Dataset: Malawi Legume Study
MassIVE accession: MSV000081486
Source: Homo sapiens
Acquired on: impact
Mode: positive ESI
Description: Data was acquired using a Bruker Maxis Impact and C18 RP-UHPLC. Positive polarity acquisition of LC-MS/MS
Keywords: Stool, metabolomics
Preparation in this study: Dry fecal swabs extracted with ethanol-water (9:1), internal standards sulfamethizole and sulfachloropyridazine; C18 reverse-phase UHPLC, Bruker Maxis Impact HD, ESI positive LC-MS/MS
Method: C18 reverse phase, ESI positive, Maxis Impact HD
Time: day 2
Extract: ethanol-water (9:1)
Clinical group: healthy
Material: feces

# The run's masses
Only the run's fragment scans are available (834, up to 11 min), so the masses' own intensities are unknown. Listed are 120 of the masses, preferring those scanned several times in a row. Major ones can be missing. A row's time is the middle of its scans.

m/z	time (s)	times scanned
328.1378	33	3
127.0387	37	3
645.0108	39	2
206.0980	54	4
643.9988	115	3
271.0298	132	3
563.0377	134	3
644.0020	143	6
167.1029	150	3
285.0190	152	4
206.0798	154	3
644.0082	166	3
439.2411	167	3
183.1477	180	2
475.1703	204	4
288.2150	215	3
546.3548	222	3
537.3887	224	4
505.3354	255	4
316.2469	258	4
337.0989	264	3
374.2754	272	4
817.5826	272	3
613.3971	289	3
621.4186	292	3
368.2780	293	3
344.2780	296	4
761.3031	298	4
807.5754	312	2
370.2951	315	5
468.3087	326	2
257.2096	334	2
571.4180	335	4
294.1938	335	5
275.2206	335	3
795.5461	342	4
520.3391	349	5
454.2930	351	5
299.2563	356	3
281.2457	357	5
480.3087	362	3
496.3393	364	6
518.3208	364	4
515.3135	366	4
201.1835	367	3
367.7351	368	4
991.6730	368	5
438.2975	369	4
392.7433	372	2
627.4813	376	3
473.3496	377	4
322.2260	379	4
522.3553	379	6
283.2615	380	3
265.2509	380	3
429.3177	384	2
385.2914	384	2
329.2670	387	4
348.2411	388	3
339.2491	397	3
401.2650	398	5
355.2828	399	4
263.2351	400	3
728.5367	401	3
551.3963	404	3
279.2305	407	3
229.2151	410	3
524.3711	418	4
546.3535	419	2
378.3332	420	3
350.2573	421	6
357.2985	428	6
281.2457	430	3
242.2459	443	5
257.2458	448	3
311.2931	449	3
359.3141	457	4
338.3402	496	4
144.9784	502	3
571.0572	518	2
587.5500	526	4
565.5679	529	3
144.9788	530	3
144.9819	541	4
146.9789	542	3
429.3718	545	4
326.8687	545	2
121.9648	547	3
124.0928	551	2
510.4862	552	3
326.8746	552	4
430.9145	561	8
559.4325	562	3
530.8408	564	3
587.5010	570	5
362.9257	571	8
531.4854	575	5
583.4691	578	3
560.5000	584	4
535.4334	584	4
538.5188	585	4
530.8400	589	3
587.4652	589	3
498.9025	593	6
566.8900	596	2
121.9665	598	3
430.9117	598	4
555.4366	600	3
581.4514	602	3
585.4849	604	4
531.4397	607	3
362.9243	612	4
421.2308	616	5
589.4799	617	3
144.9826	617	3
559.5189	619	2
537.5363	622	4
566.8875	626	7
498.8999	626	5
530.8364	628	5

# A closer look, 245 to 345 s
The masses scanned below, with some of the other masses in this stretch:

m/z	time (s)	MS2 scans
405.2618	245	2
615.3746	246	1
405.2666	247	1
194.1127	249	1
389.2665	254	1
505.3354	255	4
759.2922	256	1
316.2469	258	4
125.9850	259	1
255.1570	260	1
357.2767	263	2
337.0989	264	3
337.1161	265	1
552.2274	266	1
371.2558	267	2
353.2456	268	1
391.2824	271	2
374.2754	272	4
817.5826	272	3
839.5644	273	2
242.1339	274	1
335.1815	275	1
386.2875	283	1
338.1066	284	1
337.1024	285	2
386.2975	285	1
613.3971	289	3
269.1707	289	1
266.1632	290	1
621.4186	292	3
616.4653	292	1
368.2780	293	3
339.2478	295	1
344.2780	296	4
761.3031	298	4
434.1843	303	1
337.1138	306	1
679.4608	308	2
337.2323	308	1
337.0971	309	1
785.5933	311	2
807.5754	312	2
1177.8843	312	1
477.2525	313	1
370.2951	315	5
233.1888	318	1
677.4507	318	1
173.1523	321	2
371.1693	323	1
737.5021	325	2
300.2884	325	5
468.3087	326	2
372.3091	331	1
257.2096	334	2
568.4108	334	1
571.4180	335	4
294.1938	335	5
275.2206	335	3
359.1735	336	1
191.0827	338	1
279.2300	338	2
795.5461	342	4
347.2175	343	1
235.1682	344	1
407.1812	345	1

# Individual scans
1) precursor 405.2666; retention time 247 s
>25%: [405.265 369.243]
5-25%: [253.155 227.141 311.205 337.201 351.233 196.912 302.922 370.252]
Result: Tentative composition C24H37O5+. This scan alone may not settle the call.

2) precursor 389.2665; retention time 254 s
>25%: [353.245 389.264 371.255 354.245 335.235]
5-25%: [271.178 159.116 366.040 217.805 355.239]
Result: Mass differences fit H2O to 371.255, 2 H2O to 353.245, 3 H2O to 335.235. Formula: undetermined. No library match.

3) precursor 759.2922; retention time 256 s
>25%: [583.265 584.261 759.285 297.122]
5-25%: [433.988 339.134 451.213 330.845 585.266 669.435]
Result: C39H43N4O12+; most likely C39H42N4O12 as [M+H]+. No structure assigned. This scan alone may not settle the call. Confidence 0.77.
Annotated peaks:
- 759.285: precursor
- 339.134: C19H19N2O4+
- 297.122: C17H17N2O3+

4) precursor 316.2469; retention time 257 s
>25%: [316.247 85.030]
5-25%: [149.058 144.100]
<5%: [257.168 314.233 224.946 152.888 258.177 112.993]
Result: The ion is C17H34NO4+. This scan alone may not settle the call.

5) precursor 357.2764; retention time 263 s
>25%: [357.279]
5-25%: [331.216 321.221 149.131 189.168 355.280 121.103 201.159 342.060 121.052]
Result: Tentative composition C24H37O2+. This scan alone may not settle the call.

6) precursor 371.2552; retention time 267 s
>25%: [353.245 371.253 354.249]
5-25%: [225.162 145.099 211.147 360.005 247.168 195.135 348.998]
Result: The ion is C24H35O3+. This scan alone may not settle the call. Confidence 0.95.
Annotated peaks:
- 371.253: precursor
- 353.245: C24H33O2+ (H2O lost)
- 247.168: C16H23O2+
- 225.162: C17H21+
- 211.147: C16H19+

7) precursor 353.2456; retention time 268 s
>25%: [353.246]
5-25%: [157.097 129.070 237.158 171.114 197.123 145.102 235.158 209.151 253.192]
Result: Tentative composition C24H33O2+. This scan alone may not settle the call.

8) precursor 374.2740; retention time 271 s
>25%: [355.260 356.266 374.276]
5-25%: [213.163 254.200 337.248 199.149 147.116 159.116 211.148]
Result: By mass alone: 159.116 C12H15+, 147.116 C11H15+. Formula: undetermined. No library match.

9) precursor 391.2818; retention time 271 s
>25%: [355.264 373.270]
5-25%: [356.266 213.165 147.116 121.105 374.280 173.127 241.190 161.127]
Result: The ion is C24H39O4+. This scan alone may not settle the call. Confidence 0.95.
Annotated peaks:
- 373.270: C24H37O3+ (H2O lost)
- 355.264: C24H35O2+ (2 H2O lost)
- 147.116: C11H15+

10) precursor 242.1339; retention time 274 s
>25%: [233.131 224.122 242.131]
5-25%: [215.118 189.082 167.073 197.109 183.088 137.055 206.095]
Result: Mass differences fit H2O to 224.122. Formula: undetermined. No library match.

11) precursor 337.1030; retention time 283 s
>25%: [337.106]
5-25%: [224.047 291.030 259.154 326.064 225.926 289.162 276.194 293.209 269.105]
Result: The ion is C18H18NaO5+. This ion alone may not settle the call.

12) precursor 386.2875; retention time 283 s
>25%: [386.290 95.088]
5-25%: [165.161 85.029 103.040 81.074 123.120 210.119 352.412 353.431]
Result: Tentative composition C21H40NO5+. This scan alone may not settle the call.

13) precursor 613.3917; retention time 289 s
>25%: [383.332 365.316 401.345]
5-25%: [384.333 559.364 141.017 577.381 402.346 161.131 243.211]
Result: The ion is C33H57O10+. This scan alone may not settle the call. Confidence 0.91.
Ranked candidates for C33H56O10 [M+H]+:
- cholestane-3,7,12,25-tetrol-3-glucuronide, CC(CCCC(C)(C)O)C1CCC2C3C(O)CC4CC(OC5OC(C(=O)O)C(O)C(O)C5O)CCC4(C)C3CC(O)C12C (19%)
- CC(C)CC(CC(C)C1CCC2C3C(O)CC4CC(O)CCC4(C)C3CC(O)C12C)OC1OC(C(=O)O)C(O)C(O)C1O (4%)
- none of these (77%)
Annotated peaks:
- 559.364: C33H51O7+ (3 H2O lost)
- 383.332: C27H43O+
- 243.211: C18H27+
- 141.017: C6H5O4+

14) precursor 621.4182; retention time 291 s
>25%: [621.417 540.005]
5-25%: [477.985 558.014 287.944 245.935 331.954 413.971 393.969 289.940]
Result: The ion is C30H62NaO11+. This ion alone may not settle the call. Some main peaks are unassigned, so the spectrum may be mixed.

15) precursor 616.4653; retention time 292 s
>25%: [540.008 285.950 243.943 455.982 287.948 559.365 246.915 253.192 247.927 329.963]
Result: Tentative composition C30H66NO11+. This scan alone may not settle the call. Some main peaks are unassigned, so the spectrum may be mixed.

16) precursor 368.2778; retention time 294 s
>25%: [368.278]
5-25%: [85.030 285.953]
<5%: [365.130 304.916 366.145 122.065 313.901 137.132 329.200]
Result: The ion is C21H38NO4+. This scan alone may not settle the call.

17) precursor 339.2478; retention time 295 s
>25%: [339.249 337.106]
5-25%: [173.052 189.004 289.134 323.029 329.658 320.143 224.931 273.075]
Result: Tentative composition C18H36NaO4+. This scan alone may not settle the call.

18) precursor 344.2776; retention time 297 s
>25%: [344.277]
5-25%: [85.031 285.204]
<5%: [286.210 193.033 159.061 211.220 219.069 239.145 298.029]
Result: The ion is C19H38NO4+. This scan alone may not settle the call.

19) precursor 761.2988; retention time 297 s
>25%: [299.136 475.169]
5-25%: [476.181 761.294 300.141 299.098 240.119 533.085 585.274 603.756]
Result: C39H45N4O12+; most likely C39H44N4O12 as [M+H]+. No structure assigned. This scan alone may not settle the call. Confidence 0.73.
Ranked candidates for C39H44N4O12 [M+H]+:
- Bilirubin glucuronide, C=CC1=C(C)C(=Cc2[nH]c(Cc3[nH]c(C=C4NC(=O)C(C)=C4C=C)c(C)c3CCC(=O)O)c(CCC(=O)OC3OC(C(=O)O)C(O)C(O)C3O)c2C)NC1=O (25%)
- mono(glucosyluronic acid)bilirubin, C=CC1=C(C)C(=Cc2[nH]c(Cc3[nH]c(C=C4NC(=O)C(C)=C4C=C)c(C)c3CCC(=O)OC3OC(C(=O)O)C(O)C(O)C3O)c(CCC(=O)O)c2C)NC1=O (11%)
- C=CC1=C(C)C(=Cc2[nH]c(Cc3[nH]c(C=C4NC(=O)C(C)=C4C=C)c(C)c3CCC(=O)O)c(CCC(=O)OC3C(O)OC(C(=O)O)C(O)C3O)c2C)NC1=O (5%)
- C=CC1=C(C)C(=Cc2[nH]c(Cc3[nH]c(C=C4NC(=O)C(C)=C4C=C)c(C)c3CCC(=O)OC3C(O)C(O)OC(C(=O)O)C3O)c(CCC(=O)O)c2C)NC1=O (3%)
- C=CC1=C(C)C(=CC2=NC(Cc3[nH]c(C=C4NC(=O)C(C)=C4C=C)c(C)c3CCC(=O)OC3OC(C(=O)O)C(O)C(O)C3O)C(CCC(=O)O)=C2C)NC1=O (3%)
- none of these (53%)
Annotated peaks:
- 761.294: precursor
- 533.085: C26H17N2O11+
- 240.119: C7H18N3O6+

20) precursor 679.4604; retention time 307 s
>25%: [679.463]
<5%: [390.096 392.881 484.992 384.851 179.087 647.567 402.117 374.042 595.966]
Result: Tentative composition C33H68NaO12+. This ion alone may not settle the call.

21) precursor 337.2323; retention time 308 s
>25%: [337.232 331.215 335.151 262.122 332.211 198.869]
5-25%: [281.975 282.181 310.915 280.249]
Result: Tentative composition C18H34NaO4+. This ion alone may not settle the call.

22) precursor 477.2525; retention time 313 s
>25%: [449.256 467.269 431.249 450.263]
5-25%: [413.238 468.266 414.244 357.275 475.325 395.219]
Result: Mass differences fit CO to 449.256, CH2O2 + H2O to 413.238. Formula: undetermined. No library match.

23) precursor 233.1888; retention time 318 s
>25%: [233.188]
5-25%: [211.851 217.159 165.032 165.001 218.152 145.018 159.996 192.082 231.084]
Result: Tentative composition C16H25O+. This scan alone may not settle the call.

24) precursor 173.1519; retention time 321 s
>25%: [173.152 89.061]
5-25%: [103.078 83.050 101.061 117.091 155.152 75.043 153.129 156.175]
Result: By mass alone: 75.043 C3H7O2+. Formula: undetermined. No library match.

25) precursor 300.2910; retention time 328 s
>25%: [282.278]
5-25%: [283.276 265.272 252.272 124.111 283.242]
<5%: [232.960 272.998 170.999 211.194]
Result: C18H38NO2+; most likely C18H37NO2 as [M+H]+. No structure assigned. Confidence 0.82.
Annotated peaks:
- 282.278: C18H36NO+ (H2O lost)
- 124.111: C8H14N+

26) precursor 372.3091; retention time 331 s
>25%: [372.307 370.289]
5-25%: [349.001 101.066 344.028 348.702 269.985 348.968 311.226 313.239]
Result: The ion is C21H42NO4+. This scan alone may not settle the call.

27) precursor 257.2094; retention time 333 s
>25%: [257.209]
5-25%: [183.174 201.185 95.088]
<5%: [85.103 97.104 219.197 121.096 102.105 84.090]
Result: Tentative composition C15H29O3+. This scan alone may not settle the call.

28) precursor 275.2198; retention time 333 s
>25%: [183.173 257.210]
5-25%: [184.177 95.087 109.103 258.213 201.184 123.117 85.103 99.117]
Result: Likely the lipid MG 12:0 (C15H30O4, [M+H]+). This scan alone may not settle the call. Confidence 0.77.
Annotated peaks:
- 257.210: C15H29O3+ (H2O lost)
- 201.184: C12H25O2+ (C3H6O2 lost)
- 183.173: C12H23O+ (C3H8O3 lost)
- 123.117: C9H15+
- 99.117: C7H15+

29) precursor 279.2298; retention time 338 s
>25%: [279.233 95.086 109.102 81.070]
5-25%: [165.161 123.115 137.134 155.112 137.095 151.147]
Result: The ion is C18H31O2+. This scan alone may not settle the call.

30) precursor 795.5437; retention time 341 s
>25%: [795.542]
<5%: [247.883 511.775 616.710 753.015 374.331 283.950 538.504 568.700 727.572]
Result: Tentative composition C39H80NaO14+. This ion alone may not settle the call.

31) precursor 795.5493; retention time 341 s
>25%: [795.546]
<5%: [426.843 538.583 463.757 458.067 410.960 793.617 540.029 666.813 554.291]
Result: Tentative composition C39H80NaO14+. This ion alone may not settle the call.

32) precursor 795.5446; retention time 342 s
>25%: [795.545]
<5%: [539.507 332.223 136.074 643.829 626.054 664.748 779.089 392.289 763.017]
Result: Tentative composition C39H80NaO14+. This ion alone may not settle the call.

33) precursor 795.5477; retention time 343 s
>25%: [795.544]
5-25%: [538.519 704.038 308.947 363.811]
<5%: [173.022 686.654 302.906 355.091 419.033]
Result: Tentative composition C39H80NaO14+. This ion alone may not settle the call.

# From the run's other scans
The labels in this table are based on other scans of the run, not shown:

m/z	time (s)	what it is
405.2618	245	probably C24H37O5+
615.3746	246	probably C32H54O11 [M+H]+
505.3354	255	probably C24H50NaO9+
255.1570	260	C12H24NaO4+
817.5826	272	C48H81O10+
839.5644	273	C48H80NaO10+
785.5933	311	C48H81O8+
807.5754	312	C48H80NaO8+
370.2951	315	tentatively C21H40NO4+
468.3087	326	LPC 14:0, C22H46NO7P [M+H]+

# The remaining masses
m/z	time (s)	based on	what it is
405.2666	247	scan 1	tentatively C24H37O5+
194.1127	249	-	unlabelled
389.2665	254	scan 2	unlabelled
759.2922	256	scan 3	probably C39H42N4O12 [M+H]+
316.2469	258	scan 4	probably C17H34NO4+
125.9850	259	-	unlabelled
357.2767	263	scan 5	tentatively C24H37O2+
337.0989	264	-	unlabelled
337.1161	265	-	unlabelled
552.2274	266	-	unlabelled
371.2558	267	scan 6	probably C24H35O3+
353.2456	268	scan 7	tentatively C24H33O2+
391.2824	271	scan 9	probably C24H39O4+
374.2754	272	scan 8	unlabelled
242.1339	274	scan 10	unlabelled
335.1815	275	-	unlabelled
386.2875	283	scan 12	tentatively C21H40NO5+
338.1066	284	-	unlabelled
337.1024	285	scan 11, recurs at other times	probably C18H18NaO5+ (perhaps background, or a peak's tail)
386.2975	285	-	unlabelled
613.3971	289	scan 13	probably C33H57O10+
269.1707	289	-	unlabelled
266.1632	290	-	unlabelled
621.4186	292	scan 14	probably C30H62NaO11+ (the spectrum may be mixed)
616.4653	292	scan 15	tentatively C30H66NO11+ (the spectrum may be mixed)
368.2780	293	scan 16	probably C21H38NO4+
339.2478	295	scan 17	tentatively C18H36NaO4+
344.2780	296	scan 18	probably C19H38NO4+
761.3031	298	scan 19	probably C39H44N4O12 [M+H]+
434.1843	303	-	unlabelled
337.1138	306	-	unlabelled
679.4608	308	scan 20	tentatively C33H68NaO12+
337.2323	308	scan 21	tentatively C18H34NaO4+
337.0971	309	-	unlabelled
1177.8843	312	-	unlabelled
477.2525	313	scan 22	unlabelled
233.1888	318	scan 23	tentatively C16H25O+
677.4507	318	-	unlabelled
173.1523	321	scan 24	unlabelled
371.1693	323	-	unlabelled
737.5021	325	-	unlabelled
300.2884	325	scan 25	probably C18H37NO2 [M+H]+
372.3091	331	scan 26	probably C21H42NO4+
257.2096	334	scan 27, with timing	probably [M+H-H2O]+ of the molecule that gives 275.2206 (likely MG 12:0)
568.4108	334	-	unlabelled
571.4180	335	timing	probably [2M+Na]+ of the molecule that gives 275.2206 (likely MG 12:0)
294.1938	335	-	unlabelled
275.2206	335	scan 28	likely MG 12:0, C15H30O4 [M+H]+
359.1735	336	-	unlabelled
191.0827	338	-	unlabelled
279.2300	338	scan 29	probably C18H31O2+
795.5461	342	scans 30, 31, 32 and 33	tentatively C39H80NaO14+
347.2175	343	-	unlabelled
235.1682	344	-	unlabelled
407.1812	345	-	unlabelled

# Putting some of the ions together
- At 335 s, 3 masses probably come from one molecule, likely MG 12:0 (C15H30O4): 275.2206 [M+H]+, 257.2096 [M+H-H2O]+ and 571.4180 [2M+Na]+.